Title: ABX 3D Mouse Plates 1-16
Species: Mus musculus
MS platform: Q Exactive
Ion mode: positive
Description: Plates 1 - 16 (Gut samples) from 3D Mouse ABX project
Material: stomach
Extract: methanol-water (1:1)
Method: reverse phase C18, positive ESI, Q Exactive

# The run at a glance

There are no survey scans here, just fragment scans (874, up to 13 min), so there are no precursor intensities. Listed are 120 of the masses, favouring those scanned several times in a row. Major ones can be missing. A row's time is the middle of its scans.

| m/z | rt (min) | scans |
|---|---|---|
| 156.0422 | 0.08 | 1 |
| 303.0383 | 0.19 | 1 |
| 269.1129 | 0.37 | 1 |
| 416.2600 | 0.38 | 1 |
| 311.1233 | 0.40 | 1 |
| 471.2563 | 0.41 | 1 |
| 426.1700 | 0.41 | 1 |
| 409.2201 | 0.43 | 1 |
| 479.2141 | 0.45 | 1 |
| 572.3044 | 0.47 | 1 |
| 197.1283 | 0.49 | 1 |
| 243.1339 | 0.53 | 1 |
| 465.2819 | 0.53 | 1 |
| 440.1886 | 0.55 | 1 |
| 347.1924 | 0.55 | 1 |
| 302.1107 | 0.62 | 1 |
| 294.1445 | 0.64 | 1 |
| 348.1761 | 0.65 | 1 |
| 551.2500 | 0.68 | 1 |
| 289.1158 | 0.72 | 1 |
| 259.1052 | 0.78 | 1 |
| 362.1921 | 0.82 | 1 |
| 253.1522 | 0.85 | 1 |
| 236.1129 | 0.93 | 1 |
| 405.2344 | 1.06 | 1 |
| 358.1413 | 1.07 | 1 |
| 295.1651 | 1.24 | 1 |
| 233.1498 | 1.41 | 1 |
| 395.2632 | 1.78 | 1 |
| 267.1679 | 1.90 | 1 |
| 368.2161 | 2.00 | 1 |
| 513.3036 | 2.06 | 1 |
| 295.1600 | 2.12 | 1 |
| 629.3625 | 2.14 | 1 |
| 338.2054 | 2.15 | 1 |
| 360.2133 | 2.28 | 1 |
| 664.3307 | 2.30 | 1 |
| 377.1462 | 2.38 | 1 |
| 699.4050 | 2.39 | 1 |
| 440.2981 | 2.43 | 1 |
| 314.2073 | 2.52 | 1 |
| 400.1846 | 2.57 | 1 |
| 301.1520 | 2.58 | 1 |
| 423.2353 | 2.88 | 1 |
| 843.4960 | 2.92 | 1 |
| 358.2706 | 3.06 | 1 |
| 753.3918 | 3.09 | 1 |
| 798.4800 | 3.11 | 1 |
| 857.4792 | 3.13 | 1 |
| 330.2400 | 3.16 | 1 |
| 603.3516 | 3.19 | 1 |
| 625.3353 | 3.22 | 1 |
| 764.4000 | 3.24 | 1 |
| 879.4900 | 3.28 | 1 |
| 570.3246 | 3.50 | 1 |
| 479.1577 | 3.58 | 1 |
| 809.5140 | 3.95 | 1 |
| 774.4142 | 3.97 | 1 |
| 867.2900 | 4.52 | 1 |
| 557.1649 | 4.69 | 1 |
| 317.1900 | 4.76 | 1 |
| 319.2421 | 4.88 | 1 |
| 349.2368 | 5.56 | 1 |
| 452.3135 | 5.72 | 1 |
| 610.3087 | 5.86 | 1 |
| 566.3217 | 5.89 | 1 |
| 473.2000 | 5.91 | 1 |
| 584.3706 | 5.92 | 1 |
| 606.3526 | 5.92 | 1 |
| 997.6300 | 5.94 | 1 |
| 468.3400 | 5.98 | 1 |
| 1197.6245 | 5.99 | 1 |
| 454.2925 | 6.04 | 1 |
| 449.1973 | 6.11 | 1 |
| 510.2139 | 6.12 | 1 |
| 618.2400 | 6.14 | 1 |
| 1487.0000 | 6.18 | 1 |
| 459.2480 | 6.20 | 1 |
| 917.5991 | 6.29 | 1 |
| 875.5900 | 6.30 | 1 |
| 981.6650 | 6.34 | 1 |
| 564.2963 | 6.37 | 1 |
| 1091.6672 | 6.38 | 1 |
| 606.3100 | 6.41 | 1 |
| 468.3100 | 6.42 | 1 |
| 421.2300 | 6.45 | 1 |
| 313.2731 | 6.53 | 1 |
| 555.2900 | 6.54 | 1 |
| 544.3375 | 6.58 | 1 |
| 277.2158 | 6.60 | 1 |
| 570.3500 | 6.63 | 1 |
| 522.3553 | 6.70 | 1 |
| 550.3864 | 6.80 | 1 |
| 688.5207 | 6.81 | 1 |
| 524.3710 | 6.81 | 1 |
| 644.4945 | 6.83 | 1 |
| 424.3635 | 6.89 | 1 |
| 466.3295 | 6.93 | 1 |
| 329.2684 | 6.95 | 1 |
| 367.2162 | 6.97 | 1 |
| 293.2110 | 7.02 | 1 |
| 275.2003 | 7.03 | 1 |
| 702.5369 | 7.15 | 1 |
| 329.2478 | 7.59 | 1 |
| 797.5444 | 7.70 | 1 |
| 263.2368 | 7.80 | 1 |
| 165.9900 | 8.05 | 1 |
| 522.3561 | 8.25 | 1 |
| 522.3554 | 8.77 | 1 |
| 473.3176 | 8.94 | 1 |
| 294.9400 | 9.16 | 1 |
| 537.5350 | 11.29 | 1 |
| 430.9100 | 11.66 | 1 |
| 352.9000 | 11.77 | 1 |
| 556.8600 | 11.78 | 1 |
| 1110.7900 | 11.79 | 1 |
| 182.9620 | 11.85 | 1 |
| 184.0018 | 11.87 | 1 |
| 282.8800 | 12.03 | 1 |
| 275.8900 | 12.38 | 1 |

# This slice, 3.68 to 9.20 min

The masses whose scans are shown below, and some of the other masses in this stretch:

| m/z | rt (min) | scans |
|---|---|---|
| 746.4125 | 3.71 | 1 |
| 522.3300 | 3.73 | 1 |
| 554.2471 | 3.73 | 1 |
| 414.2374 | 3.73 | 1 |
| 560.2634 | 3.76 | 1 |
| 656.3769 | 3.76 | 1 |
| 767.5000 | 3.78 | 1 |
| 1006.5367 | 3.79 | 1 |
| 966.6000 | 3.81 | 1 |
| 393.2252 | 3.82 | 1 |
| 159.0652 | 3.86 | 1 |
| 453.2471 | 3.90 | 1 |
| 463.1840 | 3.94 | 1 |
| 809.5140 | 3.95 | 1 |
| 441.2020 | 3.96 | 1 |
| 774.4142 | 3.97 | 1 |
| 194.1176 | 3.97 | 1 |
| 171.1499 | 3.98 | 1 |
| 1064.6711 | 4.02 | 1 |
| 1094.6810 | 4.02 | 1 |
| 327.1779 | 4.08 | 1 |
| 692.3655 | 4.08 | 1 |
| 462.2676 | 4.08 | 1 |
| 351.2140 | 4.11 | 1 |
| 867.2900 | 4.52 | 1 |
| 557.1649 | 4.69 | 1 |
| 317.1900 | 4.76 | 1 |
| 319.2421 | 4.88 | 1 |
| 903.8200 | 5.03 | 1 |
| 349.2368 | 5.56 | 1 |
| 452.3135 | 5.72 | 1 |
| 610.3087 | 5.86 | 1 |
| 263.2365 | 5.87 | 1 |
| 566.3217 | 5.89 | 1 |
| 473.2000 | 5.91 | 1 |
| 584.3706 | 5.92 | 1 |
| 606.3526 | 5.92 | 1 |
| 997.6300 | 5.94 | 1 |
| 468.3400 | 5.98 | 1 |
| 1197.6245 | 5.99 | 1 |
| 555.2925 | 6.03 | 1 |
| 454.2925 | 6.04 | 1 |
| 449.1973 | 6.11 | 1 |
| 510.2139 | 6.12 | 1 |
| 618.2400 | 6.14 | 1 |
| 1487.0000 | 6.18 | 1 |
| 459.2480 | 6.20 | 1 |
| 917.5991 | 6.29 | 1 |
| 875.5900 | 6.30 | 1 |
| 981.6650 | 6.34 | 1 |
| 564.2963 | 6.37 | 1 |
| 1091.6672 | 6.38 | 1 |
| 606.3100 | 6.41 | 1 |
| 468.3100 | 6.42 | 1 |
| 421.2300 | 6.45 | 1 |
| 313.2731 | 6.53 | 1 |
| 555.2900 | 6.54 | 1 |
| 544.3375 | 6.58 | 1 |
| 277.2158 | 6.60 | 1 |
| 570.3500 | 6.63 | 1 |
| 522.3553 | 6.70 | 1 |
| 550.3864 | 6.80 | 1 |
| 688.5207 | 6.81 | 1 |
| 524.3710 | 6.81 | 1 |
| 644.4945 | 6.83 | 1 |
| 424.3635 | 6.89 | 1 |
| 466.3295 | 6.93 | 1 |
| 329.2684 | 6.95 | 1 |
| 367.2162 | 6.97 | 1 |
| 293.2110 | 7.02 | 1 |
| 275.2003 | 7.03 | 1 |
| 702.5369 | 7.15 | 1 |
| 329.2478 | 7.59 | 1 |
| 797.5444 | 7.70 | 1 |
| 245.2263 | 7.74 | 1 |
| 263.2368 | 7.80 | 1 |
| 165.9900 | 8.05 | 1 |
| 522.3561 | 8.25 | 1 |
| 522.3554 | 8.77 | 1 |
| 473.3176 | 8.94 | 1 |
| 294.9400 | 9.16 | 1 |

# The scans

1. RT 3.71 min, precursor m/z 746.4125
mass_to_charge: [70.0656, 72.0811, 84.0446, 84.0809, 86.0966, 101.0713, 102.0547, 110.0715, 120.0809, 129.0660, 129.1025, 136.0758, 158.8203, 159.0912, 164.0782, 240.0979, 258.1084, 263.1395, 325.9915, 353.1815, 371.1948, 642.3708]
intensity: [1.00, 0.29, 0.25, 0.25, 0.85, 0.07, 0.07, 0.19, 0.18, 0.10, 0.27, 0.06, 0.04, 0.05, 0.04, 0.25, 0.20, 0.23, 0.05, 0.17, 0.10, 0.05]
Fragments with one fitting formula: 159.0912 C10H11N2+, 136.0758 C8H10NO+, 129.1025 C6H13N2O+, 129.0660 C5H9N2O2+, 120.0809 C8H10N+, 110.0715 C5H8N3+, 102.0547 C4H8NO2+, 101.0713 C4H9N2O+, 86.0966 C5H12N+, 84.0809 C5H10N+, 84.0446 C4H6NO+, 72.0811 C4H10N+, 70.0656 C4H8N+. Possible markers: 120.0809 (phenylalanine immonium), 110.0715 (histidine immonium), 86.0966 (leucine or isoleucine immonium).

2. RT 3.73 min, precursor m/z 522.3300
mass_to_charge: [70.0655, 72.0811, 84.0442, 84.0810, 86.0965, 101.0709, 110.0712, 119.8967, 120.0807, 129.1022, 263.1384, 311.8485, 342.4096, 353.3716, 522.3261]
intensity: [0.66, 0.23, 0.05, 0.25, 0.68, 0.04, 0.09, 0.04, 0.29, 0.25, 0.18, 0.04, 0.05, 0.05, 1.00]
Fragments with one fitting formula: 129.1022 C6H13N2O+, 120.0807 C8H10N+, 110.0712 C5H8N3+, 101.0709 C4H9N2O+, 86.0965 C5H12N+, 84.0810 C5H10N+, 84.0442 C4H6NO+, 72.0811 C4H10N+, 70.0655 C4H8N+. Possible markers: 120.0807 (phenylalanine immonium), 86.0965 (leucine or isoleucine immonium), 84.0810 (lysine or pipecolate immonium). Candidate ion formulas, none certain: C29H45N3NaO4+, score 0.12.

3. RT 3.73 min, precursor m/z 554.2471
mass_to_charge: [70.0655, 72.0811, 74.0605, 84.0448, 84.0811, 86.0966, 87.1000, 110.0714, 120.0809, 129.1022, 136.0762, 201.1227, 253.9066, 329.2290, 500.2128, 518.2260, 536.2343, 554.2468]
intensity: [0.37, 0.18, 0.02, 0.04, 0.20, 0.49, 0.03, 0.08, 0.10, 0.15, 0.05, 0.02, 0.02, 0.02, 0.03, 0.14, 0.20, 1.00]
Losses from the precursor: 2 H2O to 518.2260. Fragments with one fitting formula: 136.0762 C8H10NO+, 129.1022 C6H13N2O+, 120.0809 C8H10N+, 110.0714 C5H8N3+, 86.0966 C5H12N+, 84.0811 C5H10N+, 84.0448 C4H6NO+, 72.0811 C4H10N+, 70.0655 C4H8N+. Possible markers: 120.0809 (phenylalanine immonium), 110.0714 (histidine immonium), 86.0966 (leucine or isoleucine immonium).

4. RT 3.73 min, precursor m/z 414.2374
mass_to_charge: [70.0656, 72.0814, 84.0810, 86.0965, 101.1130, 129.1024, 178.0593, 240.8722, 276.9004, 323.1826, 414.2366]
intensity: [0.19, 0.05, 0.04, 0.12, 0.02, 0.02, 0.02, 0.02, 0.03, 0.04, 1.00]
Fragments with one fitting formula: 129.1024 C6H13N2O+, 86.0965 C5H12N+, 84.0810 C5H10N+, 72.0814 C4H10N+, 70.0656 C4H8N+. Possible markers: 86.0965 (leucine or isoleucine immonium), 84.0810 (lysine or pipecolate immonium), 70.0656 (proline immonium).

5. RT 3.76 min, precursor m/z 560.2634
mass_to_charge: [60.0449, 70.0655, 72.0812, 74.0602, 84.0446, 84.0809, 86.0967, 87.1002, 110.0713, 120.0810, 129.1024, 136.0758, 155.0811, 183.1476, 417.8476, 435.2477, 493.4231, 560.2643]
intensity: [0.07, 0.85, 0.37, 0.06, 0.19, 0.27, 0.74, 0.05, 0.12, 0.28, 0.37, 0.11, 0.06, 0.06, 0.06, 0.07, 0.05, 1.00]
Fragments with one fitting formula: 136.0758 C8H10NO+, 129.1024 C6H13N2O+, 120.0810 C8H10N+, 110.0713 C5H8N3+, 86.0967 C5H12N+, 84.0809 C5H10N+, 84.0446 C4H6NO+, 74.0602 C3H8NO+, 72.0812 C4H10N+, 70.0655 C4H8N+, 60.0449 C2H6NO+. Possible markers: 120.0810 (phenylalanine immonium), 86.0967 (leucine or isoleucine immonium), 84.0809 (lysine or pipecolate immonium).

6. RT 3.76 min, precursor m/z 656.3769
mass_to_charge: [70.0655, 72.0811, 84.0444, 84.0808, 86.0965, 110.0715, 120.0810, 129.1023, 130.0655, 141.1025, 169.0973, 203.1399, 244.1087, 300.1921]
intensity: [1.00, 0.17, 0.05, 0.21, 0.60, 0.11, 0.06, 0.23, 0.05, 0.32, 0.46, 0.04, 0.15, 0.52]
Ion formula probably C33H50N7O7+. Estimated probability 0.54.
Annotated peaks:
70.0655: C4H8N+
72.0811: C4H10N+
84.0444: C4H6NO+
84.0808: C5H10N+
86.0965: C5H12N+
110.0715: C5H8N3+
120.0810: C8H10N+
129.1023: C6H13N2O+
130.0655: C9H8N+
141.1025: C7H13N2O+
169.0973: C8H13N2O2+
203.1399: C9H19N2O3+
244.1087: C13H14N3O2+
300.1921: C14H26N3O4+

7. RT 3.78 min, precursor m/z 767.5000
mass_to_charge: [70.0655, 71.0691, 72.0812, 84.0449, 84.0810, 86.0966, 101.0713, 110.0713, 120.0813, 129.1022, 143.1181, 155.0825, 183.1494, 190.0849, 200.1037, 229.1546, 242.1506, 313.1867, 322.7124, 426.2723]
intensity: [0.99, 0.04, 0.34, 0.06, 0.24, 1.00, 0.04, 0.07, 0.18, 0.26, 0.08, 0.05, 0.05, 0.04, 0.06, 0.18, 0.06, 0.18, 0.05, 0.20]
Fragments with one fitting formula: 143.1181 C7H15N2O+, 129.1022 C6H13N2O+, 120.0813 C8H10N+, 110.0713 C5H8N3+, 86.0966 C5H12N+, 84.0810 C5H10N+, 84.0449 C4H6NO+, 72.0812 C4H10N+, 70.0655 C4H8N+. Possible markers: 120.0813 (phenylalanine immonium), 86.0966 (leucine or isoleucine immonium), 84.0810 (lysine or pipecolate immonium).

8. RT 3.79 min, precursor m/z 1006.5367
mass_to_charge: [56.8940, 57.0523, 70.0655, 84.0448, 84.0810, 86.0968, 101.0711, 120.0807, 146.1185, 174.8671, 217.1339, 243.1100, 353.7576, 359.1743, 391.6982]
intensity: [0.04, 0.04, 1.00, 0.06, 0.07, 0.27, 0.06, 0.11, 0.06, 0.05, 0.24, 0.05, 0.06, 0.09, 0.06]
Fragments with one fitting formula: 120.0807 C8H10N+, 101.0711 C4H9N2O+, 86.0968 C5H12N+, 84.0810 C5H10N+, 84.0448 C4H6NO+, 70.0655 C4H8N+. Possible markers: 86.0968 (leucine or isoleucine immonium), 70.0655 (proline immonium).

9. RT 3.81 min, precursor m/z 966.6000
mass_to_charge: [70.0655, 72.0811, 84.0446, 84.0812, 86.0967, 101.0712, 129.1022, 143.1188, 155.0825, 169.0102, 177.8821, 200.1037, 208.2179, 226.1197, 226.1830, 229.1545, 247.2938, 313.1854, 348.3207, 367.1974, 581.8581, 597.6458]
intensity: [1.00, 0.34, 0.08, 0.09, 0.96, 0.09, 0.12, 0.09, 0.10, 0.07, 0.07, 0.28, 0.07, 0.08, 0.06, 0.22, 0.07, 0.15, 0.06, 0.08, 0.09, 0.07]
Fragments with one fitting formula: 129.1022 C6H13N2O+, 101.0712 C4H9N2O+, 86.0967 C5H12N+, 84.0812 C5H10N+, 84.0446 C4H6NO+, 72.0811 C4H10N+, 70.0655 C4H8N+. Possible markers: 86.0967 (leucine or isoleucine immonium), 70.0655 (proline immonium).

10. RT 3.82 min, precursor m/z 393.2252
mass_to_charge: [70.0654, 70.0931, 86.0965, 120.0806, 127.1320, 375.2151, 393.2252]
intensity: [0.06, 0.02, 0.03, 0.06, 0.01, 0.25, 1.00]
Losses from the precursor: H2O to 375.2151. Fragments with one fitting formula: 120.0806 C8H10N+, 86.0965 C5H12N+, 70.0654 C4H8N+. Possible markers: 120.0806 (phenylalanine immonium), 70.0654 (proline immonium).

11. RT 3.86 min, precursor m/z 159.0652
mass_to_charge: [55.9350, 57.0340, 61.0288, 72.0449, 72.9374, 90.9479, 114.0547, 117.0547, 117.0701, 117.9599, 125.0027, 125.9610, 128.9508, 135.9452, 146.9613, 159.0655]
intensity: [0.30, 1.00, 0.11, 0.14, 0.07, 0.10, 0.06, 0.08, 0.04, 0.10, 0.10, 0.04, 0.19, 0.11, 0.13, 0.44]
Ion formula probably C7H11O4+. Estimated probability 0.74.
Annotated peaks:
57.0340: C3H5O+
61.0288: C2H5O2+
117.0547: C5H9O3+
159.0655: C7H11O4+ (precursor)
Ranked candidates:
0.28 Glyceryl diacetate, CC(=O)OCC(CO)OC(C)=O as [M+H-H2O]+
0.06 (3-acetyloxy-2-hydroxypropyl) acetate, CC(=O)OCC(O)COC(C)=O as [M+H-H2O]+
0.03 2-acetyloxyprop-1-enyl acetate, CC(=O)OC=C(C)OC(C)=O as [M+H]+
0.63 not listed

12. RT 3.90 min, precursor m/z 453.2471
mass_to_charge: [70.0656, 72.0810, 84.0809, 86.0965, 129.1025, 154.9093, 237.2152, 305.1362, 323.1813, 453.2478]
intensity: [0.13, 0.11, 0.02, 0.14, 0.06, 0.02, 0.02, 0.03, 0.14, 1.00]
Fragments with one fitting formula: 129.1025 C6H13N2O+, 86.0965 C5H12N+, 84.0809 C5H10N+, 72.0810 C4H10N+, 70.0656 C4H8N+. Possible markers: 86.0965 (leucine or isoleucine immonium), 84.0809 (lysine or pipecolate immonium), 70.0656 (proline immonium).

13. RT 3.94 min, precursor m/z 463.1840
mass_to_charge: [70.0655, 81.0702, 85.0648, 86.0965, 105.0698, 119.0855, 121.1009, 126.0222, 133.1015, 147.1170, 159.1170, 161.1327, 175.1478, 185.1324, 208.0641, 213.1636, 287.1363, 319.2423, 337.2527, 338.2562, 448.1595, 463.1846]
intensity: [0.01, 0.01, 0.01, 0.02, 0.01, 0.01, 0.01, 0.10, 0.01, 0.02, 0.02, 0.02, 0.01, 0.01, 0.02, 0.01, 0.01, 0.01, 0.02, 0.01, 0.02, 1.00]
[M+Na]+ of C24H28N2O6; best candidate, uncertain: Diferuloyl putrescine, COc1cc(C=CC(=O)NCCCCNC(=O)C=Cc2ccc(O)c(OC)c2)ccc1O. This scan alone may not settle the call. Estimated probability 0.61.
Annotated peaks:
70.0655: C4H8N+
81.0702: C6H9+
85.0648: C5H9O+
86.0965: C5H12N+
105.0698: C8H9+
119.0855: C9H11+
121.1009: C9H13+
133.1015: C10H13+
147.1170: C11H15+
159.1170: C12H15+
161.1327: C12H17+
175.1478: C13H19+
185.1324: C14H17+
208.0641: C13H8N2O+•
213.1636: C16H21+
287.1363: C14H20N2NaO3+
448.1595: C23H25N2NaO6+•
463.1846: C24H28N2NaO6+ (precursor)
Ranked candidates for C24H28N2O6 [M+Na]+:
0.61 Diferuloyl putrescine, COc1cc(C=CC(=O)NCCCCNC(=O)C=Cc2ccc(O)c(OC)c2)ccc1O
0.04 COc1ccc(C=CC(=O)NCCCCNC(=O)C=Cc2ccc(OC)c(O)c2)cc1O
0.35 not listed

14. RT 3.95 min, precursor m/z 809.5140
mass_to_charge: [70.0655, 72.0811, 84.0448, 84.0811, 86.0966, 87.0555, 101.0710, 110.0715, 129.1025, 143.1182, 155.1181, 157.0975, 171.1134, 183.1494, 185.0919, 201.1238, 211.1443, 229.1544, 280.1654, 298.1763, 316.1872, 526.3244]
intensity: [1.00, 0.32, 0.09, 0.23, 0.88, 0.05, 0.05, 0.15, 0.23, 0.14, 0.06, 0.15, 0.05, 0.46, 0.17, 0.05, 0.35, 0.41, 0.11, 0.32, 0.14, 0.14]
Tentatively CCC(C)C(NC(=O)C(N)CO)C(=O)NC(C(=O)N1CCCC1C(=O)NCC(=O)NC(CC(C)C)C(=O)N1CCCC1C(=O)NC(CC(C)C)C(=O)O)C(C)CC or a related isomer (C39H68N8O10, [M+H]+). Estimated probability 0.51.
Annotated peaks:
70.0655: C4H8N+
72.0811: C4H10N+
84.0448: C4H6NO+
84.0811: C5H10N+
86.0966: C5H12N+
87.0555: C3H7N2O+
101.0710: C4H9N2O+
110.0715: C5H8N3+
129.1025: C6H13N2O+
143.1182: C7H15N2O+
155.1181: C8H15N2O+
157.0975: C7H13N2O2+
171.1134: C8H15N2O2+
183.1494: C10H19N2O+
185.0919: C8H13N2O3+
201.1238: C9H17N2O3+
211.1443: C11H19N2O2+
229.1544: C11H21N2O3+
280.1654: C14H22N3O3+
298.1763: C14H24N3O4+
526.3244: C25H44N5O7+

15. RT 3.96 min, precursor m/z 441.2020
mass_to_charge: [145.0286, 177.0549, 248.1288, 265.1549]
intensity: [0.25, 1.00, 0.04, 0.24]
Appears at about the same time as scan 13, and the two masses fit one molecule, C24H28N2O6, as [M+Na]+ there and [M+H]+ here. C24H28N2O6, seen as [M+H]+. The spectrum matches Diferuloyl putrescine, COc1cc(C=CC(=O)NCCCCNC(=O)C=Cc2ccc(O)c(OC)c2)ccc1O (MSI level 2). Stereochemistry is not determined.
Annotated peaks:
145.0286: C9H5O2+
177.0549: C10H9O3+ feruloyl acylium
248.1288: C14H18NO3+ (*CCCCNC(=O)C=Cc1ccc(O)c(OC)c1)
265.1549: C14H21N2O3+ (*NCCCCNC(=O)C=Cc1ccc(O)c(OC)c1)

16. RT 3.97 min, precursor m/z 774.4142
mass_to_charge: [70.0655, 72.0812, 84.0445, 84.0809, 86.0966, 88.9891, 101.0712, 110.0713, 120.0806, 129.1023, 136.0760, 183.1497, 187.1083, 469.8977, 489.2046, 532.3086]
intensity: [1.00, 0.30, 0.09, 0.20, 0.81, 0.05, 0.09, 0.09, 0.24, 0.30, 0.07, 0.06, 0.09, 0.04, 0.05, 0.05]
Fragments with one fitting formula: 136.0760 C8H10NO+, 129.1023 C6H13N2O+, 120.0806 C8H10N+, 110.0713 C5H8N3+, 101.0712 C4H9N2O+, 86.0966 C5H12N+, 84.0809 C5H10N+, 84.0445 C4H6NO+, 72.0812 C4H10N+, 70.0655 C4H8N+. Possible markers: 120.0806 (phenylalanine immonium), 86.0966 (leucine or isoleucine immonium), 84.0809 (lysine or pipecolate immonium).

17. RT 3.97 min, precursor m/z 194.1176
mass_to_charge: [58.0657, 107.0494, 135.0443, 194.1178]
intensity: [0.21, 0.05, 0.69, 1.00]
[M]+ of C11H16NO2; best candidate, uncertain: (4-carboxyphenyl)methyl-trimethylazanium, C[N+](C)(C)Cc1ccc(C(=O)O)cc1. Estimated probability 0.58.
Annotated peaks:
58.0657: C3H8N+
107.0494: C7H7O+
135.0443: C8H7O2+
194.1178: C11H16NO2+ (precursor)
Ranked candidates for C11H16NO2 [M]+:
0.58 (4-carboxyphenyl)methyl-trimethylazanium, C[N+](C)(C)Cc1ccc(C(=O)O)cc1
0.06 (3-carboxyphenyl)methyl-trimethylazanium, C[N+](C)(C)Cc1cccc(C(=O)O)c1
0.36 not listed

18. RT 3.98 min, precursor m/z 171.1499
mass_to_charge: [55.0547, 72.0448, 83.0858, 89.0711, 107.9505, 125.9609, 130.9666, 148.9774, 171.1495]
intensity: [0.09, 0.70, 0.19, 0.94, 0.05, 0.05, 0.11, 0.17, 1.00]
C9H19N2O+; most likely C9H18N2O as [M+H]+. No structure assigned. Estimated probability 0.89.
Annotated peaks:
55.0547: C4H7+
72.0448: C3H6NO+
83.0858: C6H11+
89.0711: C3H9N2O+
171.1495: C9H19N2O+ (precursor)
Ranked candidates for C9H18N2O [M+H]+:
0.28 3-Cyclohexyl-1,1-dimethylurea, CN(C)C(=O)NC1CCCCC1
0.72 not listed

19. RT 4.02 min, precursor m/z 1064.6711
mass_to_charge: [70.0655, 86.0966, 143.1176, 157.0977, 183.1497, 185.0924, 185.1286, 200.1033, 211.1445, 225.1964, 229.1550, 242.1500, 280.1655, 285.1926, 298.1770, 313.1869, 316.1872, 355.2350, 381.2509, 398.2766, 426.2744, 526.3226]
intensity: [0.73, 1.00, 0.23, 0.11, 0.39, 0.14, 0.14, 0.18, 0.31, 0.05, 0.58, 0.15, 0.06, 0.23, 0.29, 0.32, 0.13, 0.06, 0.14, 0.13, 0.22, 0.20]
Fragments with one fitting formula: 157.0977 C7H13N2O2+, 86.0966 C5H12N+, 70.0655 C4H8N+. Possible markers: 86.0966 (leucine or isoleucine immonium), 70.0655 (proline immonium).

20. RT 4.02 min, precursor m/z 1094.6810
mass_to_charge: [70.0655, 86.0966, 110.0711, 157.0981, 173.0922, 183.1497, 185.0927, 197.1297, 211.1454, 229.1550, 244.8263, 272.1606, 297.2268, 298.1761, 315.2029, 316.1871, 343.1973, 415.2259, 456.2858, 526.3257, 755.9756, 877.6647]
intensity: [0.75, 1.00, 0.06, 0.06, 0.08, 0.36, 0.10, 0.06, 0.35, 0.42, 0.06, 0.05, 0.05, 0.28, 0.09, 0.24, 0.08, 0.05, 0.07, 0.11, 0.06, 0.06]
Fragments with one fitting formula: 173.0922 C7H13N2O3+, 110.0711 C5H8N3+, 86.0966 C5H12N+, 70.0655 C4H8N+. Possible markers: 86.0966 (leucine or isoleucine immonium), 70.0655 (proline immonium).

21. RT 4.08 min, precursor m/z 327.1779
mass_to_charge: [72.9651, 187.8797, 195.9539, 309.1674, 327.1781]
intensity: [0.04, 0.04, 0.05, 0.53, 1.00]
Ion formula probably C15H28NaO6+. Estimated probability 0.90.
Annotated peaks:
309.1674: C15H26NaO5+
327.1781: C15H28NaO6+ (precursor)

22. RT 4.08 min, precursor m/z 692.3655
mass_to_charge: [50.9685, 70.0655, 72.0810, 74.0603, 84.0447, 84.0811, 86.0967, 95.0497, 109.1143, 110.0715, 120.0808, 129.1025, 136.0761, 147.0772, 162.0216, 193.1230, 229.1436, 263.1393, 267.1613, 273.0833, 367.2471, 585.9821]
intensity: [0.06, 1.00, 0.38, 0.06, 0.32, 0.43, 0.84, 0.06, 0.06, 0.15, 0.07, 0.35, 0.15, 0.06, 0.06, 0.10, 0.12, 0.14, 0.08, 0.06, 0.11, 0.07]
Fragments with one fitting formula: 136.0761 C8H10NO+, 129.1025 C6H13N2O+, 120.0808 C8H10N+, 110.0715 C5H8N3+, 95.0497 C6H7O+, 86.0967 C5H12N+, 84.0811 C5H10N+, 84.0447 C4H6NO+, 74.0603 C3H8NO+, 72.0810 C4H10N+, 70.0655 C4H8N+. Possible markers: 86.0967 (leucine or isoleucine immonium), 84.0811 (lysine or pipecolate immonium), 84.0447 (glutamate or glutamine fragment).

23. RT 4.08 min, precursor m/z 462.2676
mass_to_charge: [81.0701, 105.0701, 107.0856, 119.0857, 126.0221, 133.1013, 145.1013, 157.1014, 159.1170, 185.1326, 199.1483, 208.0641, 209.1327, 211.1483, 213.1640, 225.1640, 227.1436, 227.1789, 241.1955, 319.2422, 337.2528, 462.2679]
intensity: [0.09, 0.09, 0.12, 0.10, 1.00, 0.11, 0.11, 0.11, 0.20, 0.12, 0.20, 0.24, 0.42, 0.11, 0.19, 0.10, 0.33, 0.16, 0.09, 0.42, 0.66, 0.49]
Ion formula probably C26H40NO4S+. Estimated probability 0.64.
Annotated peaks:
81.0701: C6H9+
105.0701: C8H9+
107.0856: C8H11+
119.0857: C9H11+
126.0221: C2H8NO3S+
133.1013: C10H13+
145.1013: C11H13+
157.1014: C12H13+
159.1170: C12H15+
185.1326: C14H17+
199.1483: C15H19+
208.0641: C7H14NO4S+
209.1327: C16H17+
211.1483: C16H19+
213.1640: C16H21+
225.1640: C17H21+
227.1436: C16H19O+
227.1789: C17H23+
241.1955: C18H25+
319.2422: C24H31+
337.2528: C24H33O+
462.2679: C26H40NO4S+ (precursor)

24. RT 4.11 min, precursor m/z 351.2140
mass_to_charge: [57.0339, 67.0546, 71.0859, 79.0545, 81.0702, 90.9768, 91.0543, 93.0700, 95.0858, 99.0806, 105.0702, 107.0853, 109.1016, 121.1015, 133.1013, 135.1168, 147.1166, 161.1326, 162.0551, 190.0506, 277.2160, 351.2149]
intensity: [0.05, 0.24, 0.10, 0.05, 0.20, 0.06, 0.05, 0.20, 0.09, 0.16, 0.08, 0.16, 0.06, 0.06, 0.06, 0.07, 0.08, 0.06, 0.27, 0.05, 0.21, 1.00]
Ion formula probably C18H32NaO5+. This spectrum alone may not be enough to confirm it. Estimated probability 0.62.
Annotated peaks:
57.0339: C3H5O+
67.0546: C5H7+
71.0859: C5H11+
79.0545: C6H7+
81.0702: C6H9+
91.0543: C7H7+
93.0700: C7H9+
95.0858: C7H11+
99.0806: C6H11O+
105.0702: C8H9+
107.0853: C8H11+
109.1016: C8H13+
121.1015: C9H13+
133.1013: C10H13+
135.1168: C10H15+
147.1166: C11H15+
161.1326: C12H17+
277.2160: C18H29O2+
351.2149: C18H32NaO5+ (precursor)

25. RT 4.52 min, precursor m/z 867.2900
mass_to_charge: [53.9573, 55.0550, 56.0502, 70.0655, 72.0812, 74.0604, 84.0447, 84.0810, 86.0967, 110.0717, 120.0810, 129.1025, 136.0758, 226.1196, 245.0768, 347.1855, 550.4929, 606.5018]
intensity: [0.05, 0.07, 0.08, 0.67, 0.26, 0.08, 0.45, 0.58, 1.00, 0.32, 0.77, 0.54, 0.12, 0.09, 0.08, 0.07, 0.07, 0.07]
Fragments with one fitting formula: 136.0758 C8H10NO+, 129.1025 C6H13N2O+, 120.0810 C8H10N+, 110.0717 C5H8N3+, 86.0967 C5H12N+, 84.0810 C5H10N+, 84.0447 C4H6NO+, 74.0604 C3H8NO+, 72.0812 C4H10N+, 70.0655 C4H8N+, 56.0502 C3H6N+. Possible markers: 120.0810 (phenylalanine immonium), 110.0717 (histidine immonium), 86.0967 (leucine or isoleucine immonium).

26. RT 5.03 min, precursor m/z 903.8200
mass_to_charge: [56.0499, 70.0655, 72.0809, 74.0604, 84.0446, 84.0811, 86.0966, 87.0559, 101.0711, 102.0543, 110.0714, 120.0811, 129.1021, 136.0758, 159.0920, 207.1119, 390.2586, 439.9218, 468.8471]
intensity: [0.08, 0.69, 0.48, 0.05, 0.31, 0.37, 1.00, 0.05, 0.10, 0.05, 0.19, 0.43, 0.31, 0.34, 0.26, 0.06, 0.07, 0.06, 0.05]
Fragments with one fitting formula: 159.0920 C10H11N2+, 136.0758 C8H10NO+, 129.1021 C6H13N2O+, 120.0811 C8H10N+, 110.0714 C5H8N3+, 101.0711 C4H9N2O+, 87.0559 C3H7N2O+, 86.0966 C5H12N+, 84.0811 C5H10N+, 84.0446 C4H6NO+, 72.0809 C4H10N+, 70.0655 C4H8N+, 56.0499 C3H6N+. Possible markers: 159.0920 (tryptophan immonium), 136.0758 (tyrosine immonium), 120.0811 (phenylalanine immonium).

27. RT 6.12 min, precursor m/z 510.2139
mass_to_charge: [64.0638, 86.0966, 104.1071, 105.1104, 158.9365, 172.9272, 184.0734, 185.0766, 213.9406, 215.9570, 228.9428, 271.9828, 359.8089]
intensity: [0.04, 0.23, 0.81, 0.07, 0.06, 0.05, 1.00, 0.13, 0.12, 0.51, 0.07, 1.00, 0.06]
Fragments with one fitting formula: 104.1071 C5H14NO+, 86.0966 C5H12N+. Possible markers: 104.1071 (choline).

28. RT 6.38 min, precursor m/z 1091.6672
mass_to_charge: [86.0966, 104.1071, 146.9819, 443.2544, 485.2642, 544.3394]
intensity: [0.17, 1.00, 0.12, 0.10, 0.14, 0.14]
Fragments with one fitting formula: 104.1071 C5H14NO+, 86.0966 C5H12N+. Possible markers: 104.1071 (choline), 86.0966 (leucine or isoleucine immonium).

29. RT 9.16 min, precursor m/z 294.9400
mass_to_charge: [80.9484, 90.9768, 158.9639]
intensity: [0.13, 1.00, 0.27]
Likely salt cluster ion. Estimated probability 0.80.

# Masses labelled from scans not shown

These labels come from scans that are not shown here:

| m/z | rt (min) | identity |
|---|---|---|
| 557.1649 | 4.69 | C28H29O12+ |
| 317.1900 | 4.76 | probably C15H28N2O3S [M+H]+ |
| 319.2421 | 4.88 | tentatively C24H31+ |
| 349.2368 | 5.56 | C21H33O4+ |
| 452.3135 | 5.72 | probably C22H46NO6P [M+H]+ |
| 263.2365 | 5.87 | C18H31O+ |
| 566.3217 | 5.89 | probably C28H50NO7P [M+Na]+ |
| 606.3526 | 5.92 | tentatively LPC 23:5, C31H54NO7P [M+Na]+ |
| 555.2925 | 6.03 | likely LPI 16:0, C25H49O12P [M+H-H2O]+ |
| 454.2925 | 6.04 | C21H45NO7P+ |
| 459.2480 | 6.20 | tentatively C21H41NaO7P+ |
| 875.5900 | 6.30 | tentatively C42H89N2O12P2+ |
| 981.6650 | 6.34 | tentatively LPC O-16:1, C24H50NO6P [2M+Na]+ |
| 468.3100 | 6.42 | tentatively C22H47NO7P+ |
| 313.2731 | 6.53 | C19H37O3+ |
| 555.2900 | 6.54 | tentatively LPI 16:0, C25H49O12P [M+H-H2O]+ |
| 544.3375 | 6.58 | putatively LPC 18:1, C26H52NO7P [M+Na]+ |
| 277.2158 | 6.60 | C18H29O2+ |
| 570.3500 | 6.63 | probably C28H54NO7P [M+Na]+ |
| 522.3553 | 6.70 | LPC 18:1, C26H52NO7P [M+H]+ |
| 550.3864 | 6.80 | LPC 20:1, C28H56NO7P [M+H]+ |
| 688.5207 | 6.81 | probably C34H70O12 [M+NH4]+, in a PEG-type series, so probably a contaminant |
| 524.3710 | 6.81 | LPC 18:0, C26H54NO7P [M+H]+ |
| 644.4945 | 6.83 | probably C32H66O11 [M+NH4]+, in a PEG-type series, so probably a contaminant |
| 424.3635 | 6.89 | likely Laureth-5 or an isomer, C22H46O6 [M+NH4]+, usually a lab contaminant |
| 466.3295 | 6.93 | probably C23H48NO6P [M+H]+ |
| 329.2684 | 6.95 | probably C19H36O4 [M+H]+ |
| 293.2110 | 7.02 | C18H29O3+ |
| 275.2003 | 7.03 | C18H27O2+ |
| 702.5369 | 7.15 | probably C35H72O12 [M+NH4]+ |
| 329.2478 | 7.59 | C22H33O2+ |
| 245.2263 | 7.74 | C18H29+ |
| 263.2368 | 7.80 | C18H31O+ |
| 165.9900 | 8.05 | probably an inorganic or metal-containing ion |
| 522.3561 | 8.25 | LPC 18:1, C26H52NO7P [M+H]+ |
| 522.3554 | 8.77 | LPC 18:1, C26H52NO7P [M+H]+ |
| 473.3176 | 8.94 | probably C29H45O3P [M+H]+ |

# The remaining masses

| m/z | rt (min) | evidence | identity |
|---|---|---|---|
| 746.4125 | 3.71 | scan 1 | not assigned |
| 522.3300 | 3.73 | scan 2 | not assigned |
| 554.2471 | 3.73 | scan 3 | not assigned |
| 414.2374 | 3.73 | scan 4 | not assigned |
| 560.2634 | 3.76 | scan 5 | not assigned |
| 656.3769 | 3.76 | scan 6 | tentatively C33H50N7O7+ |
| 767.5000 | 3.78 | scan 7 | not assigned |
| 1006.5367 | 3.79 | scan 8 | not assigned |
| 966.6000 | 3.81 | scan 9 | not assigned |
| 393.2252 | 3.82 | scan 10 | not assigned |
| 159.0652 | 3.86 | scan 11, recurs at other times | tentatively C7H11O4+ (perhaps background, or a peak's tail) |
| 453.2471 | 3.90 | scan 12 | not assigned |
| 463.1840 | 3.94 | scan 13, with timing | probably [M+Na]+ of the molecule that gives 441.2020 (putatively Diferuloyl putrescine) |
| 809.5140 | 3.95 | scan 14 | tentatively CCC(C)C(NC(=O)C(N)CO)C(=O)NC(C(=O)N1CCCC1C(=O)NCC(=O)NC(CC(C)C)C(=O)N1CCCC1C(=O)NC(CC(C)C)C(=O)O)C(C)CC or an isomer, C39H68N8O10 [M+H]+ |
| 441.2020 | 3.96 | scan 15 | putatively Diferuloyl putrescine, C24H28N2O6 [M+H]+ |
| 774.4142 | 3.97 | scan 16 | not assigned |
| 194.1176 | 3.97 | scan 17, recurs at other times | tentatively (4-carboxyphenyl)methyl-trimethylazanium, C11H16NO2 [M]+, usually a lab contaminant (perhaps background, or a peak's tail) |
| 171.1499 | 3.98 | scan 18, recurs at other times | probably C9H18N2O [M+H]+ (perhaps background, or a peak's tail) |
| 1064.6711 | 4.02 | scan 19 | not assigned |
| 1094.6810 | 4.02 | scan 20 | not assigned |
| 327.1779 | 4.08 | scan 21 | tentatively C15H28NaO6+ |
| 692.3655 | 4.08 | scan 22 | not assigned |
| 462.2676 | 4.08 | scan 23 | tentatively C26H40NO4S+ |
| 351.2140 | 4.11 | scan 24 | tentatively C18H32NaO5+ |
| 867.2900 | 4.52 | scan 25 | not assigned |
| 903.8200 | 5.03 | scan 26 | not assigned |
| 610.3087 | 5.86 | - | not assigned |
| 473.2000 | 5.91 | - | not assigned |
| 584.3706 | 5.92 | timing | probably [M+H]+ of the molecule that gives 606.3526 (tentatively LPC 23:5) |
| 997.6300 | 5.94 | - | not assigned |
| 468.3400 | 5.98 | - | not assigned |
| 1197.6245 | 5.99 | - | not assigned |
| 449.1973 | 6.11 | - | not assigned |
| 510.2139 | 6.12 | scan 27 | not assigned |
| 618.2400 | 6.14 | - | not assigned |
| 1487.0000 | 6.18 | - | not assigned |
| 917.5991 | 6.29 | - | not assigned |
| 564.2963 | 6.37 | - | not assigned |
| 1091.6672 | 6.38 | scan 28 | not assigned |
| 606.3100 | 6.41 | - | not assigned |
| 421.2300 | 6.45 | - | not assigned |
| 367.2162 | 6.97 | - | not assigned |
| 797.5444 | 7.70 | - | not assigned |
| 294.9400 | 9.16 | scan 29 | probably a salt cluster ion |

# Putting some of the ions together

- At 3.96 min, 2 masses probably come from one molecule, putatively Diferuloyl putrescine (C24H28N2O6): 441.2020 [M+H]+ and 463.1840 [M+Na]+.
- At 5.92 min, 2 masses probably come from one molecule, tentatively LPC 23:5 (C31H54NO7P): 606.3526 [M+Na]+ and 584.3706 [M+H]+.